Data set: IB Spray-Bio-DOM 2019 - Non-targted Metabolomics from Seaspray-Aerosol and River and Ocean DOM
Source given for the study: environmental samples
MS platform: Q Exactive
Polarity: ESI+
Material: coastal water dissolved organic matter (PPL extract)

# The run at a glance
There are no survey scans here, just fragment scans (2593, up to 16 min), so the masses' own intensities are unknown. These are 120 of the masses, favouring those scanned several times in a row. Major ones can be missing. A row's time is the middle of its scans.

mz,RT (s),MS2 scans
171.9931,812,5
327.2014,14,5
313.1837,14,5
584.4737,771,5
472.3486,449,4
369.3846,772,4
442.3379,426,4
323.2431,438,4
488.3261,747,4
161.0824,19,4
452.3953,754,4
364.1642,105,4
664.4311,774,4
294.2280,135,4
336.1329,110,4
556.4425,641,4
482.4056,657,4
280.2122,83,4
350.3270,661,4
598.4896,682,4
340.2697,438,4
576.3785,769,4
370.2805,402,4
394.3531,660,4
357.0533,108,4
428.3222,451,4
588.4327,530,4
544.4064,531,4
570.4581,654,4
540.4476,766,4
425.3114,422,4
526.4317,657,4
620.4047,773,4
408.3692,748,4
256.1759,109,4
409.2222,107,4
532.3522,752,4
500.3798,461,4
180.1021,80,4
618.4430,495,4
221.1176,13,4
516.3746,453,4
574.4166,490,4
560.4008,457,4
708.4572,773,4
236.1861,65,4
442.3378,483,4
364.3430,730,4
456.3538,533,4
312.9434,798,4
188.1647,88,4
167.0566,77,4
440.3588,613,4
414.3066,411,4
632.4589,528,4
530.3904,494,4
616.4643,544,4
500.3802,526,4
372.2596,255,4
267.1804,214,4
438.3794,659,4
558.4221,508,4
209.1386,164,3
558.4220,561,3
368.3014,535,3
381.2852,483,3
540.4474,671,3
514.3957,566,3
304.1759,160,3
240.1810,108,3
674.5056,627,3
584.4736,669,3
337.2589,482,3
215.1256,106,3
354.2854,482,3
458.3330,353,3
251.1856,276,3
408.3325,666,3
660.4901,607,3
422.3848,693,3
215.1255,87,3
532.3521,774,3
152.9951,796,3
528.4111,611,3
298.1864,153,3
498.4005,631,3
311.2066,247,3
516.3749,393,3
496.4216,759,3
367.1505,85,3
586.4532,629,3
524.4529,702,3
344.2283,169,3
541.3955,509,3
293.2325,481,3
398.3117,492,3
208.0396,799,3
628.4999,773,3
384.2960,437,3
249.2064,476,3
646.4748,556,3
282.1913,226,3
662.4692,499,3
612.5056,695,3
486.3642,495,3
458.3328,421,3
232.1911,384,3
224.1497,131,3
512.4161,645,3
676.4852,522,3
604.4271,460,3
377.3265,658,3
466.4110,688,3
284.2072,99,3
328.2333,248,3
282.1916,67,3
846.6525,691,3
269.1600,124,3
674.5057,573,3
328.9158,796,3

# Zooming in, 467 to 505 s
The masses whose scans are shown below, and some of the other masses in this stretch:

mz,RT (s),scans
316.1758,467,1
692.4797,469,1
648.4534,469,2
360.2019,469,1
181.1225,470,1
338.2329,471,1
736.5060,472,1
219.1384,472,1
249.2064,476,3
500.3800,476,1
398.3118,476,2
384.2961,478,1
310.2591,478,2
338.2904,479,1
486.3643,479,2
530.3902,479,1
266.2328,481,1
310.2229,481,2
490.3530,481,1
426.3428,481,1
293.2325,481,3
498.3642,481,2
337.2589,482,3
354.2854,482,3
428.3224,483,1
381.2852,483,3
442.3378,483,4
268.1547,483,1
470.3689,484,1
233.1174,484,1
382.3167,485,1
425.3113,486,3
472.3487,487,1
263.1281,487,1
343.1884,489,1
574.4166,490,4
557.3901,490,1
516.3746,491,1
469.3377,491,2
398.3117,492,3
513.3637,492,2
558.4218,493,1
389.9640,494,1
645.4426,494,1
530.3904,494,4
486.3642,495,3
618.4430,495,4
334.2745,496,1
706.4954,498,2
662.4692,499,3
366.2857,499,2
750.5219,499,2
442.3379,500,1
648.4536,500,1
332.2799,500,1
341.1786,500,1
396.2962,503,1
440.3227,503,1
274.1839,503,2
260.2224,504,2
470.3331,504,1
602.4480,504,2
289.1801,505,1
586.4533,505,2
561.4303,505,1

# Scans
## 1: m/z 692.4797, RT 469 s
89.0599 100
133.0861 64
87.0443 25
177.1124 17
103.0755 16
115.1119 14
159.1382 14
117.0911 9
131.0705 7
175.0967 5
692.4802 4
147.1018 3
Best ion formula, uncertain: C32H70NO14+. Estimated probability 0.67. Likely class: Organooxygen compounds.
Peak assignments:
- 692.4802 C32H70NO14+ precursor
- 177.1124 C8H17O4+
- 175.0967 C8H15O4+
- 159.1382 C9H19O2+
- 131.0705 C6H11O3+
- 117.0911 C6H13O2+
- 115.1119 C7H15O+
- 103.0755 C5H11O2+
- 89.0599 C4H9O2+
- 87.0443 C4H7O2+
Possible structures for C32H66O14 [M+NH4]+ (probability):
- CC(CO)OCC(C)OCC(C)OCC(C)OCC(C)OCC(C)OCCOCCOCCOCCOCCOCCOCCO (in silico): 10%
- other: 90%

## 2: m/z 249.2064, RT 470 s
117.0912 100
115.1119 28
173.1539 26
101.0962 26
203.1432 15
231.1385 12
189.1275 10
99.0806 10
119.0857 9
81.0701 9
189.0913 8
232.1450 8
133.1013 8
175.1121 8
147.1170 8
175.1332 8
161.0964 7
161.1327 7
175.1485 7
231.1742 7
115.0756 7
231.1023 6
Likely formula C13H28O4 ([M+H]+, ion C13H29O4+). Estimated probability 0.88.
Peak assignments:
- 175.1332 C9H19O3+ (loss of C4H10O)
- 173.1539 C10H21O2+ (loss of C3H8O2)
- 161.1327 C12H17+
- 147.1170 C11H15+
- 119.0857 C9H11+
- 117.0912 C6H13O2+
- 115.1119 C7H15O+
- 115.0756 C6H11O2+
- 101.0962 C6H13O+
- 99.0806 C6H11O+
- 81.0701 C6H9+

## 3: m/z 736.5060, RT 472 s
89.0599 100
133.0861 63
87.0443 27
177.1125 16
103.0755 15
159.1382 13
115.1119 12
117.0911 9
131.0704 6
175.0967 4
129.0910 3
By mass alone: 159.1382 C9H19O2+, 131.0704 C6H11O3+, 117.0911 C6H13O2+, 115.1119 C7H15O+, 103.0755 C5H11O2+, 89.0599 C4H9O2+, 87.0443 C4H7O2+. Formula: undetermined. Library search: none.

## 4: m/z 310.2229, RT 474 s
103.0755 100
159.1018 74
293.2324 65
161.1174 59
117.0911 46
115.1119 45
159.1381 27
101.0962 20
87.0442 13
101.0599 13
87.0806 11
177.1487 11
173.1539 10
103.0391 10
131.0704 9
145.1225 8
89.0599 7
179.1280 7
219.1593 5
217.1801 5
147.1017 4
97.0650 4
Likely formula C14H28O6 ([M+NH4]+, ion C14H32NO6+). Estimated probability 0.86.
Peak assignments:
- 219.1593 C11H23O4+ (loss of C3H9NO2)
- 217.1801 C12H25O3+ (loss of C2H7NO3)
- 179.1280 C8H19O4+
- 177.1487 C9H21O3+
- 173.1539 C10H21O2+
- 161.1174 C8H17O3+
- 159.1381 C9H19O2+
- 159.1018 C8H15O3+
- 147.1017 C7H15O3+
- 145.1225 C8H17O2+
- 131.0704 C6H11O3+
- 117.0911 C6H13O2+
- 115.1119 C7H15O+
- 103.0755 C5H11O2+
- 103.0391 C4H7O3+
- 101.0962 C6H13O+
- 101.0599 C5H9O2+
- 89.0599 C4H9O2+
- 87.0806 C5H11O+
- 87.0442 C4H7O2+

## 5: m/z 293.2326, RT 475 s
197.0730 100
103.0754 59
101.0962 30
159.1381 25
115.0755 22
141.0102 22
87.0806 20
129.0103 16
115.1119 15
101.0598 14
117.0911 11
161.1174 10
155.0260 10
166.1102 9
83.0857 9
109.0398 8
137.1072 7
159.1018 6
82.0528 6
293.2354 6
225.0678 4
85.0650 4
Likely formula C15H32O5 ([M+H]+, ion C15H33O5+). A better scan would help confirm this. Estimated probability 0.72.
Peak assignments:
- 293.2354 C15H33O5+ precursor
- 161.1174 C8H17O3+
- 159.1381 C9H19O2+
- 159.1018 C8H15O3+
- 117.0911 C6H13O2+
- 115.1119 C7H15O+
- 115.0755 C6H11O2+
- 103.0754 C5H11O2+
- 101.0962 C6H13O+
- 101.0598 C5H9O2+
- 87.0806 C5H11O+
- 83.0857 C6H11+

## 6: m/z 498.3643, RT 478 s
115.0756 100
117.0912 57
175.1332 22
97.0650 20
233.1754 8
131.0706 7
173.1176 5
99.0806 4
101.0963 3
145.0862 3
Likely formula C24H48O9 ([M+NH4]+, ion C24H52NO9+). Estimated probability 0.76.
Peak assignments:
- 233.1754 C12H25O4+
- 175.1332 C9H19O3+
- 173.1176 C9H17O3+
- 131.0706 C6H11O3+
- 117.0912 C6H13O2+
- 115.0756 C6H11O2+
- 99.0806 C6H11O+
- 97.0650 C6H9O+

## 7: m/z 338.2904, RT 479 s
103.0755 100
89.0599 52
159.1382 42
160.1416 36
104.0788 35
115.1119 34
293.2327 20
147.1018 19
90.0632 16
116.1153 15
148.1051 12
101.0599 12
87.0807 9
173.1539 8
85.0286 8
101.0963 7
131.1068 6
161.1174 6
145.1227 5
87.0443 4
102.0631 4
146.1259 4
Losses from the precursor: C2H7N to 293.2327. By mass alone: 131.1068 C7H15O2+, 115.1119 C7H15O+, 103.0755 C5H11O2+, 101.0963 C6H13O+, 101.0599 C5H9O2+, 89.0599 C4H9O2+, 87.0807 C5H11O+, 85.0286 C4H5O2+. Formula: undetermined. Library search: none.

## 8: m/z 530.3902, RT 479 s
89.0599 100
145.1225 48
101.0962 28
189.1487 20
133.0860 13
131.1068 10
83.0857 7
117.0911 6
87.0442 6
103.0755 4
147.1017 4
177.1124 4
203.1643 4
Likely formula C25H52O10 ([M+NH4]+, ion C25H56NO10+). Estimated probability 0.81. Likely class: Organooxygen compounds.
Peak assignments:
- 189.1487 C10H21O3+
- 147.1017 C7H15O3+
- 145.1225 C8H17O2+
- 131.1068 C7H15O2+
- 117.0911 C6H13O2+
- 103.0755 C5H11O2+
- 101.0962 C6H13O+
- 89.0599 C4H9O2+
- 87.0442 C4H7O2+
- 83.0857 C6H11+
Possible structures for C25H52O10 [M+NH4]+ (probability):
- CCCCOCCOCCOCCOCCOCCOCCOCCOCCOCCOC(C)C: 7%
- CCCCOCCOCCOCCOCCOCCOCCOCCOCCOCCOCCC (in silico): 3%
- other: 90%

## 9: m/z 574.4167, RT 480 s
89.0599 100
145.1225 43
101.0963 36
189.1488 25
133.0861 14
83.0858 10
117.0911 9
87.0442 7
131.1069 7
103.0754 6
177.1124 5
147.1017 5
Likely formula C27H56O11 ([M+NH4]+, ion C27H60NO11+). Estimated probability 0.80.
Peak assignments:
- 189.1488 C10H21O3+
- 177.1124 C8H17O4+
- 147.1017 C7H15O3+
- 145.1225 C8H17O2+
- 131.1069 C7H15O2+
- 117.0911 C6H13O2+
- 103.0754 C5H11O2+
- 101.0963 C6H13O+
- 89.0599 C4H9O2+
- 87.0442 C4H7O2+
- 83.0858 C6H11+
Possible structures for C27H56O11 [M+NH4]+ (probability):
- CCCCOCCOCCOCCOCCOCCOCCOCCOCCOCCOCCOC(C)C: 21%
- CCCCOCCOCCOCCOCCOCCOCCOCCOCCOCCOCCOCCC: 6%
- other: 73%

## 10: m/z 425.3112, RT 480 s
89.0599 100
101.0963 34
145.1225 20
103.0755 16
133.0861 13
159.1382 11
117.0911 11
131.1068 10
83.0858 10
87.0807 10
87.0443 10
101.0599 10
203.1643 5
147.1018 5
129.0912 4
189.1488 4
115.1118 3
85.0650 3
Likely formula C21H44O8 ([M+H]+, ion C21H45O8+). Estimated probability 0.96.
Peak assignments:
- 203.1643 C11H23O3+
- 189.1488 C10H21O3+
- 159.1382 C9H19O2+
- 147.1018 C7H15O3+
- 145.1225 C8H17O2+
- 131.1068 C7H15O2+
- 129.0912 C7H13O2+
- 117.0911 C6H13O2+
- 103.0755 C5H11O2+
- 101.0963 C6H13O+
- 101.0599 C5H9O2+
- 89.0599 C4H9O2+
- 87.0807 C5H11O+
- 87.0443 C4H7O2+
- 83.0858 C6H11+
Possible structures for C21H44O8 [M+H]+ (probability):
- CCCCOCCOCCOCCOCCOCCOCCOCCOC(C)C: 7%
- CCCCOCCOCCOCCOCCOCCOCCOCCOCCC (in silico): 6%
- other: 87%

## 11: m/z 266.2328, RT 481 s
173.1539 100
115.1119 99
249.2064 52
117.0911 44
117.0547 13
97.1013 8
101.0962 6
Appears at about the same time as scan 2, and together they fit one molecule, C13H28O4, as [M+H]+ there and [M+NH4]+ here. Likely Tri(propylene glycol) butyl ether, CCCCOCC(C)OCC(C)OCC(C)O (C13H28O4, [M+NH4]+). Estimated probability 0.71.
Peak assignments:
- 249.2064 C13H29O4+ (loss of NH3)
- 173.1539 C10H21O2+
- 117.0911 C6H13O2+
- 117.0547 C5H9O3+
- 115.1119 C7H15O+
- 101.0962 C6H13O+
- 97.1013 C7H13+
Possible structures for C13H28O4 [M+NH4]+ (probability):
- Tri(propylene glycol) butyl ether, CCCCOCC(C)OCC(C)OCC(C)O: 71%
- 3-[3-(3-butoxypropoxy)propoxy]propan-1-ol, CCCCOCCCOCCCOCCCO: 8%
- other: 21%

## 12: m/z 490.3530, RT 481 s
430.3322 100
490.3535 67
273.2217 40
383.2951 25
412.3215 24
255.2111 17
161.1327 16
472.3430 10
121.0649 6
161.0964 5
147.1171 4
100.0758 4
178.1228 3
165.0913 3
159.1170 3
The ion is C29H48NO5+. Estimated probability 0.99. Likely class: Steroids and steroid derivatives.
Peak assignments:
- 490.3535 C29H48NO5+ precursor
- 472.3430 C29H46NO4+ (loss of H2O)
- 430.3322 C27H44NO3+ (loss of C2H4O2)
- 412.3215 C27H42NO2+ (loss of C2H6O3)
- 383.2951 C26H39O2+
- 273.2217 C19H29O+
- 255.2111 C19H27+
- 161.1327 C12H17+
- 161.0964 C11H13O+
- 121.0649 C8H9O+

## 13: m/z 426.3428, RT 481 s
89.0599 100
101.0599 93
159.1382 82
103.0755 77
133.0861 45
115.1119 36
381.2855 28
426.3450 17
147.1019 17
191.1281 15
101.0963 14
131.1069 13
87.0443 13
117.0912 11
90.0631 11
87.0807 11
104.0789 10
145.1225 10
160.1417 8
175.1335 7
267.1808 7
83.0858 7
Losses from the precursor: C2H7N to 381.2855. By mass alone: 159.1382 C9H19O2+, 147.1019 C7H15O3+, 145.1225 C8H17O2+, 131.1069 C7H15O2+, 117.0912 C6H13O2+, 115.1119 C7H15O+, 103.0755 C5H11O2+, 101.0963 C6H13O+, 101.0599 C5H9O2+, 89.0599 C4H9O2+, 87.0807 C5H11O+, 87.0443 C4H7O2+, 83.0858 C6H11+. Formula: undetermined. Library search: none.

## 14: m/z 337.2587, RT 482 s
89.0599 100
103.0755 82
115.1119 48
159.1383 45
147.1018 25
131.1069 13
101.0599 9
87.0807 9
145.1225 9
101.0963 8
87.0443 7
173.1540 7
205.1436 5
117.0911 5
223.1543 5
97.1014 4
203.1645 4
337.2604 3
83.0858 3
Likely formula C17H36O6 ([M+H]+, ion C17H37O6+). Estimated probability 0.98.
Peak assignments:
- 337.2604 C17H37O6+ precursor
- 223.1543 C10H23O5+
- 205.1436 C10H21O4+
- 173.1540 C10H21O2+
- 159.1383 C9H19O2+
- 147.1018 C7H15O3+
- 145.1225 C8H17O2+
- 131.1069 C7H15O2+
- 117.0911 C6H13O2+
- 115.1119 C7H15O+
- 103.0755 C5H11O2+
- 101.0963 C6H13O+
- 101.0599 C5H9O2+
- 89.0599 C4H9O2+
- 87.0807 C5H11O+
- 87.0443 C4H7O2+

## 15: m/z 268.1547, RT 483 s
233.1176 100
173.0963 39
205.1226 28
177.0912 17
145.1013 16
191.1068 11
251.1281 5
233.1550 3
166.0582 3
Likely formula C14H18O4 ([M+NH4]+, ion C14H22NO4+). Estimated probability 0.98.
Peak assignments:
- 251.1281 C14H19O4+ (loss of NH3)
- 233.1176 C14H17O3+ (loss of H2O + NH3)
- 205.1226 C13H17O2+ (loss of CH5NO2)
- 191.1068 C12H15O2+ (loss of C2H7NO2)
- 177.0912 C11H13O2+ (loss of C3H9NO2)
- 173.0963 C12H13O+
- 145.1013 C11H13+
Possible structures for C14H18O4 [M+NH4]+ (probability):
- COC(=O)C(C)c1ccc(CC(C)C(=O)O)cc1 (in silico): 17%
- other: 83%

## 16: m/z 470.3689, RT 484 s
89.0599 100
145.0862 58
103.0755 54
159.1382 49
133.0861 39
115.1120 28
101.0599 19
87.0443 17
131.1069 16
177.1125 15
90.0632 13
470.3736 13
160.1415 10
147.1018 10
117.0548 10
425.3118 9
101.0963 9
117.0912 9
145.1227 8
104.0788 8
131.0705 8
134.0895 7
Best ion formula, uncertain: C23H52NO8+. This spectrum alone may not be enough to confirm it. Estimated probability 0.64.
Peak assignments:
- 470.3736 C23H52NO8+ precursor
- 425.3118 C21H45O8+ (loss of C2H7N)
- 177.1125 C8H17O4+
- 159.1382 C9H19O2+
- 147.1018 C7H15O3+
- 145.1227 C8H17O2+
- 145.0862 C7H13O3+
- 131.1069 C7H15O2+
- 131.0705 C6H11O3+
- 117.0912 C6H13O2+
- 117.0548 C5H9O3+
- 115.1120 C7H15O+
- 103.0755 C5H11O2+
- 101.0963 C6H13O+
- 101.0599 C5H9O2+
- 89.0599 C4H9O2+
- 87.0443 C4H7O2+
Possible structures for C23H48O8 [M+NH4]+ (probability):
- CCCCCCCCCOCCOCCOCCOCCOCCOCCOCCO: 33%
- other: 67%

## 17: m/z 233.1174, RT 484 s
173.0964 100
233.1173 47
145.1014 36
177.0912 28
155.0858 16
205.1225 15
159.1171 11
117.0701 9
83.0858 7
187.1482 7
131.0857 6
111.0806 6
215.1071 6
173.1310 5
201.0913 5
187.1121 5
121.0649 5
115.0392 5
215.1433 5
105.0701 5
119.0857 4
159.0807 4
Appears at about the same time as scan 15, and together they fit one molecule, C14H18O4, as [M+NH4]+ there and [M+H-H2O]+ here. The ion is then C14H17O3+.
Peak assignments:
- 233.1173 C14H17O3+ precursor
- 215.1071 C14H15O2+ (loss of H2O)
- 205.1225 C13H17O2+ (loss of CO)
- 201.0913 C13H13O2+ (loss of CH4O)
- 187.1121 C13H15O+ (loss of CH2O2)
- 177.0912 C11H13O2+ (loss of C3H4O)
- 173.0964 C12H13O+ (loss of C2H4O2)
- 159.1171 C12H15+ (loss of C2H2O3)
- 155.0858 C12H11+ (loss of C2H6O3)
- 145.1014 C11H13+ (loss of C3H4O3)
- 131.0857 C10H11+
- 121.0649 C8H9O+
- 119.0857 C9H11+
- 117.0701 C9H9+
- 115.0392 C5H7O3+
- 111.0806 C7H11O+
- 105.0701 C8H9+
- 83.0858 C6H11+

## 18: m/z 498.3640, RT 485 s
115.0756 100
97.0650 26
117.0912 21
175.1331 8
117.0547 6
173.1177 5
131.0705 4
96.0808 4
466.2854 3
Likely formula C24H48O9 ([M+NH4]+, ion C24H52NO9+). Estimated probability 0.90.
Peak assignments:
- 175.1331 C9H19O3+
- 173.1177 C9H17O3+
- 117.0912 C6H13O2+
- 117.0547 C5H9O3+
- 115.0756 C6H11O2+
- 97.0650 C6H9O+

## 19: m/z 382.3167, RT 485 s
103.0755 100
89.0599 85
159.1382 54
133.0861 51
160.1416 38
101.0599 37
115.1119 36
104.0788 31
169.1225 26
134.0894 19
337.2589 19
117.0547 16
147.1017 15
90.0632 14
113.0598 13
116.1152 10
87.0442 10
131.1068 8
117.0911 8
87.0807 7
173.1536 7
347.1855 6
Best ion formula, uncertain: C19H44NO6+. Estimated probability 0.56.
Peak assignments:
- 337.2589 C17H37O6+ (loss of C2H7N)
- 173.1536 C10H21O2+
- 169.1225 C10H17O2+
- 159.1382 C9H19O2+
- 147.1017 C7H15O3+
- 131.1068 C7H15O2+
- 117.0911 C6H13O2+
- 117.0547 C5H9O3+
- 115.1119 C7H15O+
- 113.0598 C6H9O2+
- 103.0755 C5H11O2+
- 101.0599 C5H9O2+
- 89.0599 C4H9O2+
- 87.0807 C5H11O+
- 87.0442 C4H7O2+

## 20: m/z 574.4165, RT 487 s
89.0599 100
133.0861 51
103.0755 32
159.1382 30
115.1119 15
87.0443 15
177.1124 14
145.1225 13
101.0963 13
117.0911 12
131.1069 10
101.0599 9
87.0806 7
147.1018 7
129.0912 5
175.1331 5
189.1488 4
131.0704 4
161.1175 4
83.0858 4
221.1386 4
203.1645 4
Likely formula C27H56O11 ([M+NH4]+, ion C27H60NO11+). Estimated probability 0.98.
Peak assignments:
- 177.1124 C8H17O4+
- 175.1331 C9H19O3+
- 159.1382 C9H19O2+
- 147.1018 C7H15O3+
- 145.1225 C8H17O2+
- 131.1069 C7H15O2+
- 129.0912 C7H13O2+
- 117.0911 C6H13O2+
- 115.1119 C7H15O+
- 103.0755 C5H11O2+
- 101.0963 C6H13O+
- 101.0599 C5H9O2+
- 89.0599 C4H9O2+
- 87.0806 C5H11O+
- 87.0443 C4H7O2+

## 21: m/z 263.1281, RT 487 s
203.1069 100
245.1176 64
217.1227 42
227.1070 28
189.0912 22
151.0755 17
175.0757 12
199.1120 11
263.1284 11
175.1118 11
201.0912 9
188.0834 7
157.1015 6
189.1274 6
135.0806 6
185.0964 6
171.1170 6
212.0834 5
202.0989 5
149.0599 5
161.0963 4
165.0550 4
The ion is C15H19O4+. Estimated probability 1.00.
Peak assignments:
- 263.1284 C15H19O4+ precursor
- 245.1176 C15H17O3+ (loss of H2O)
- 227.1070 C15H15O2+ (loss of 2 H2O)
- 217.1227 C14H17O2+ (loss of CH2O2)
- 203.1069 C13H15O2+ (loss of C2H4O2)
- 201.0912 C13H13O2+ (loss of C2H6O2)
- 199.1120 C14H15O+ (loss of CH2O2 + H2O)
- 189.1274 C13H17O+ (loss of C2H2O3)
- 189.0912 C12H13O2+ (loss of C3H6O2)
- 185.0964 C13H13O+ (loss of C2H6O3)
- 175.1118 C12H15O+ (loss of C3H4O3)
- 175.0757 C11H11O2+ (loss of C4H8O2)
- 171.1170 C13H15+ (loss of C2H4O4)
- 157.1015 C12H13+
- 151.0755 C9H11O2+
- 149.0599 C9H9O2+
- 135.0806 C9H11O+

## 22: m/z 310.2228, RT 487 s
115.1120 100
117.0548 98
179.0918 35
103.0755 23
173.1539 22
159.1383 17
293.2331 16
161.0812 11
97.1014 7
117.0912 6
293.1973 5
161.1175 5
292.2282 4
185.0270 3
Likely formula C14H28O6 ([M+NH4]+, ion C14H32NO6+). Estimated probability 1.00.
Peak assignments:
- 179.0918 C7H15O5+
- 173.1539 C10H21O2+
- 161.1175 C8H17O3+
- 161.0812 C7H13O4+
- 159.1383 C9H19O2+
- 117.0912 C6H13O2+
- 117.0548 C5H9O3+
- 115.1120 C7H15O+
- 103.0755 C5H11O2+
- 97.1014 C7H13+

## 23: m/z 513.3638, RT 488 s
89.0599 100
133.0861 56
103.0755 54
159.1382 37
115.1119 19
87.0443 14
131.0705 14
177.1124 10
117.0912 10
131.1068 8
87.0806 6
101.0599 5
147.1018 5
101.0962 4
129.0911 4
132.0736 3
The ion is C25H53O10+. Estimated probability 0.97.
Peak assignments:
- 177.1124 C8H17O4+
- 159.1382 C9H19O2+
- 147.1018 C7H15O3+
- 131.1068 C7H15O2+
- 131.0705 C6H11O3+
- 117.0912 C6H13O2+
- 115.1119 C7H15O+
- 103.0755 C5H11O2+
- 101.0962 C6H13O+
- 101.0599 C5H9O2+
- 89.0599 C4H9O2+
- 87.0806 C5H11O+
- 87.0443 C4H7O2+

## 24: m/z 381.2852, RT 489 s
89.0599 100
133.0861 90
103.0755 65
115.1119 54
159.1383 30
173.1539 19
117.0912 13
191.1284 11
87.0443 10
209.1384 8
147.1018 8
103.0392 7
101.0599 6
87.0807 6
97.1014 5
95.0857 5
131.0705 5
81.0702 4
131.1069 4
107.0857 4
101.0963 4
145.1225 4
Likely formula C19H40O7 ([M+H]+, ion C19H41O7+). Estimated probability 0.98.
Peak assignments:
- 209.1384 C9H21O5+
- 191.1284 C9H19O4+
- 173.1539 C10H21O2+
- 159.1383 C9H19O2+
- 147.1018 C7H15O3+
- 131.1069 C7H15O2+
- 131.0705 C6H11O3+
- 117.0912 C6H13O2+
- 115.1119 C7H15O+
- 103.0755 C5H11O2+
- 103.0392 C4H7O3+
- 101.0599 C5H9O2+
- 97.1014 C7H13+
- 95.0857 C7H11+
- 89.0599 C4H9O2+
- 87.0807 C5H11O+
- 87.0443 C4H7O2+
- 81.0702 C6H9+

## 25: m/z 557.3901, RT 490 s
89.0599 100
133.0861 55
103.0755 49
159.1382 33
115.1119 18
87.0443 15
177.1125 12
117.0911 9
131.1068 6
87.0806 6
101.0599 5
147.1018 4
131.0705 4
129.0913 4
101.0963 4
Appears at about the same time as scan 9, and the two masses fit one molecule, C27H56O11, as [M+NH4]+ there and [M+H]+ here. So this ion is probably C27H57O11+.
Peak assignments:
- 177.1125 C8H17O4+
- 159.1382 C9H19O2+
- 147.1018 C7H15O3+
- 131.1068 C7H15O2+
- 117.0911 C6H13O2+
- 115.1119 C7H15O+
- 103.0755 C5H11O2+
- 101.0599 C5H9O2+
- 89.0599 C4H9O2+
- 87.0806 C5H11O+
- 87.0443 C4H7O2+

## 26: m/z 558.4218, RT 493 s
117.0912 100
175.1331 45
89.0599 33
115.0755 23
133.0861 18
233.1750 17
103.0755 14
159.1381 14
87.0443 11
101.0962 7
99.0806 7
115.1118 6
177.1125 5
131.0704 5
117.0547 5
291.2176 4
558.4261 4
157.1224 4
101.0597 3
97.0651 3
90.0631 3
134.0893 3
Tentatively PPG (9), CC(O)COC(C)COC(C)COC(C)COC(C)COC(C)COC(C)COC(C)COC(C)CO or a related isomer (C27H56O10, [M+NH4]+). Estimated probability 0.59.
Peak assignments:
- 558.4261 C27H60NO10+ precursor
- 291.2176 C15H31O5+
- 233.1750 C12H25O4+
- 177.1125 C8H17O4+
- 175.1331 C9H19O3+
- 159.1381 C9H19O2+
- 131.0704 C6H11O3+
- 117.0912 C6H13O2+
- 117.0547 C5H9O3+
- 115.1118 C7H15O+
- 115.0755 C6H11O2+
- 103.0755 C5H11O2+
- 101.0962 C6H13O+
- 99.0806 C6H11O+
- 89.0599 C4H9O2+
- 87.0443 C4H7O2+
Possible structures for C27H56O10 [M+NH4]+ (probability):
- PPG (9), CC(O)COC(C)COC(C)COC(C)COC(C)COC(C)COC(C)COC(C)COC(C)CO: 17%
- other: 83%

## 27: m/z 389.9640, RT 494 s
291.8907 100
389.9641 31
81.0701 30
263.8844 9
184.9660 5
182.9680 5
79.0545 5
By mass alone: 81.0701 C6H9+. Tentative formulas, best first: C16H10BrClN3O2+ 0.25. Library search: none.

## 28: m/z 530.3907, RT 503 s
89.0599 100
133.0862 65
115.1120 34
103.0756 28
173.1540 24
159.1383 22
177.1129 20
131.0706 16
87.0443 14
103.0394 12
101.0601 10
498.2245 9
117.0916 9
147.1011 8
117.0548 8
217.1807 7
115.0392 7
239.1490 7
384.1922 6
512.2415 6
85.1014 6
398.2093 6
Likely formula C25H52O10 ([M+NH4]+, ion C25H56NO10+). Estimated probability 0.89.
Peak assignments:
- 239.1490 C10H23O6+
- 217.1807 C12H25O3+
- 177.1129 C8H17O4+
- 173.1540 C10H21O2+
- 159.1383 C9H19O2+
- 147.1011 C7H15O3+
- 131.0706 C6H11O3+
- 117.0916 C6H13O2+
- 117.0548 C5H9O3+
- 115.1120 C7H15O+
- 115.0392 C5H7O3+
- 103.0756 C5H11O2+
- 103.0394 C4H7O3+
- 101.0601 C5H9O2+
- 89.0599 C4H9O2+
- 87.0443 C4H7O2+
- 85.1014 C6H13+

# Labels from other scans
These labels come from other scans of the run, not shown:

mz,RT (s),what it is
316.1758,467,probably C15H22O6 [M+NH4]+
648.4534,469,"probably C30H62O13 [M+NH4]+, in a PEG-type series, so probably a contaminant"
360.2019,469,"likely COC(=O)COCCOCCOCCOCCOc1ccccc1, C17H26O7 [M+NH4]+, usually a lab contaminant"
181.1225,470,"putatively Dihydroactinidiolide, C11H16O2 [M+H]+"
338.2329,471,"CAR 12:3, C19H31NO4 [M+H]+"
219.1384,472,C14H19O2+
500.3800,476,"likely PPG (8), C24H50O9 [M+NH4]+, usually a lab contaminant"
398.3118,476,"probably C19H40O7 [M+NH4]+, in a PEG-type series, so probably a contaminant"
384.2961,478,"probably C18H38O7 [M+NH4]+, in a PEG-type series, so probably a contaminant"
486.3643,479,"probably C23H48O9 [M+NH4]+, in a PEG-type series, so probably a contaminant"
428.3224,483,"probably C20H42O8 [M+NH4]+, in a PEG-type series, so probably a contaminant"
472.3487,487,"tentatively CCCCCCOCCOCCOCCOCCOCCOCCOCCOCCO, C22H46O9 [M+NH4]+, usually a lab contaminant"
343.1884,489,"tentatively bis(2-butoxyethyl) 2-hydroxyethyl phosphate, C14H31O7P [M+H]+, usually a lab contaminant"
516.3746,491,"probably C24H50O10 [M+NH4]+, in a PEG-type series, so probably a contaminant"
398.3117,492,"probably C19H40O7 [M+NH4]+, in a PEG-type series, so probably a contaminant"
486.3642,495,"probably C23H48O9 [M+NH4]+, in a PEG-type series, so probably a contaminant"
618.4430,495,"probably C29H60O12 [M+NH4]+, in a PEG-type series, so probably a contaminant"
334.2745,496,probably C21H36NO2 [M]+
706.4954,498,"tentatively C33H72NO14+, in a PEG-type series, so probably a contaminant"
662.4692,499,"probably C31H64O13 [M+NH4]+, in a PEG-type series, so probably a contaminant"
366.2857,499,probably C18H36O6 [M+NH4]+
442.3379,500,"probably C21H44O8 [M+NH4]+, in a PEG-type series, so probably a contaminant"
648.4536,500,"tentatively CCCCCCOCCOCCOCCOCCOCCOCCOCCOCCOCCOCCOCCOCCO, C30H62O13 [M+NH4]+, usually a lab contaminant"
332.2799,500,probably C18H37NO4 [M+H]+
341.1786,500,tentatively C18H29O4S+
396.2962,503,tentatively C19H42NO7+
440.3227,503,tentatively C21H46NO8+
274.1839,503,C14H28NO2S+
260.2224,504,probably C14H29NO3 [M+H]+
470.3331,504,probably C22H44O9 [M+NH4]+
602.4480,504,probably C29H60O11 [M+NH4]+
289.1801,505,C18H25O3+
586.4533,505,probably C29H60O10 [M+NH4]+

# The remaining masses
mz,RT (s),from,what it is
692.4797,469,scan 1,"tentatively C32H70NO14+, in a PEG-type series, so probably a contaminant"
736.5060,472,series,"probably an ethoxylated polymer, one of a series 44.026 Da apart in neutral mass"
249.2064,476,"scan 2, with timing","probably [M+H]+ of the molecule that gives 266.2328 (likely Tri(propylene glycol) butyl ether), usually a lab contaminant"
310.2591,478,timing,"probably [M+NH4]+ of the molecule that gives 293.2325 (C15H32O5), in a PEG-type series, so probably a contaminant"
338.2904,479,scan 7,unassigned
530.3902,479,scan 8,"probably C25H52O10 [M+NH4]+, in a PEG-type series, so probably a contaminant"
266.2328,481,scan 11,"likely Tri(propylene glycol) butyl ether, C13H28O4 [M+NH4]+, usually a lab contaminant"
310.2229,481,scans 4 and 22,probably C14H28O6 [M+NH4]+
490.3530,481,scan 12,C29H48NO5+
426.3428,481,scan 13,unassigned
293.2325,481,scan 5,"probably C15H32O5 [M+H]+, in a PEG-type series, so probably a contaminant"
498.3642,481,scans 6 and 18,probably C24H48O9 [M+NH4]+
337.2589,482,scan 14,"probably C17H36O6 [M+H]+, in a PEG-type series, so probably a contaminant"
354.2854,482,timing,"probably [M+NH4]+ of the molecule that gives 337.2589 (C17H36O6), in a PEG-type series, so probably a contaminant"
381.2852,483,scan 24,"probably C19H40O7 [M+H]+, in a PEG-type series, so probably a contaminant"
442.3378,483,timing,"probably [M+NH4]+ of the molecule that gives 425.3113 (C21H44O8), in a PEG-type series, so probably a contaminant"
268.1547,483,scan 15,probably C14H18O4 [M+NH4]+
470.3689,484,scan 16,tentatively C23H52NO8+
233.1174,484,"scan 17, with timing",probably [M+H-H2O]+ of the molecule that gives 268.1547 (C14H18O4)
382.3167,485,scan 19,tentatively C19H44NO6+
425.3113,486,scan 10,"probably C21H44O8 [M+H]+, in a PEG-type series, so probably a contaminant"
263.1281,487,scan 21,C15H19O4+
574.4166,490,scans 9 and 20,"probably C27H56O11 [M+NH4]+, in a PEG-type series, so probably a contaminant"
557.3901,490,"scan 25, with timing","probably [M+H]+ of the molecule that gives 574.4166 (C27H56O11), in a PEG-type series, so probably a contaminant"
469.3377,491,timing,"probably [M+H]+ of the molecule that gives 486.3642 (C23H48O9), in a PEG-type series, so probably a contaminant"
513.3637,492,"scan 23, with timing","probably [M+H]+ of the molecule that gives 530.3904 (C25H52O10), in a PEG-type series, so probably a contaminant"
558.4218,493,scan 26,"tentatively PPG (9) or an isomer, C27H56O10 [M+NH4]+, usually a lab contaminant"
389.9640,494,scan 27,unassigned
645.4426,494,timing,"probably [M+H]+ of the molecule that gives 662.4692 (C31H64O13), in a PEG-type series, so probably a contaminant"
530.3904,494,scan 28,"probably C25H52O10 [M+NH4]+, in a PEG-type series, so probably a contaminant"
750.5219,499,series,"probably an ethoxylated polymer, one of a series 44.026 Da apart in neutral mass"
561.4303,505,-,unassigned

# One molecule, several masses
- At 481 s, 2 masses probably come from one molecule, likely Tri(propylene glycol) butyl ether (C13H28O4), usually a lab contaminant: 266.2328 [M+NH4]+ and 249.2064 [M+H]+.
- At 481 s, 2 masses probably come from one molecule, C15H32O5, in a PEG-type series, so probably a contaminant: 293.2325 [M+H]+ and 310.2591 [M+NH4]+.
- At 482 s, 2 masses probably come from one molecule, C17H36O6, in a PEG-type series, so probably a contaminant: 337.2589 [M+H]+ and 354.2854 [M+NH4]+.
- At 483 s, 2 masses probably come from one molecule, C14H18O4: 268.1547 [M+NH4]+ and 233.1174 [M+H-H2O]+.
- At 486 s, 2 masses probably come from one molecule, C21H44O8, in a PEG-type series, so probably a contaminant: 425.3113 [M+H]+ and 442.3378 [M+NH4]+.
- At 490 s, 2 masses probably come from one molecule, C27H56O11, in a PEG-type series, so probably a contaminant: 574.4166 [M+NH4]+ and 557.3901 [M+H]+.
- At 494 s, 2 masses probably come from one molecule, C25H52O10, in a PEG-type series, so probably a contaminant: 530.3904 [M+NH4]+ and 513.3637 [M+H]+.
- At 495 s, 2 masses probably come from one molecule, C23H48O9, in a PEG-type series, so probably a contaminant: 486.3642 [M+NH4]+ and 469.3377 [M+H]+.
- At 499 s, 2 masses probably come from one molecule, C31H64O13, in a PEG-type series, so probably a contaminant: 662.4692 [M+NH4]+ and 645.4426 [M+H]+.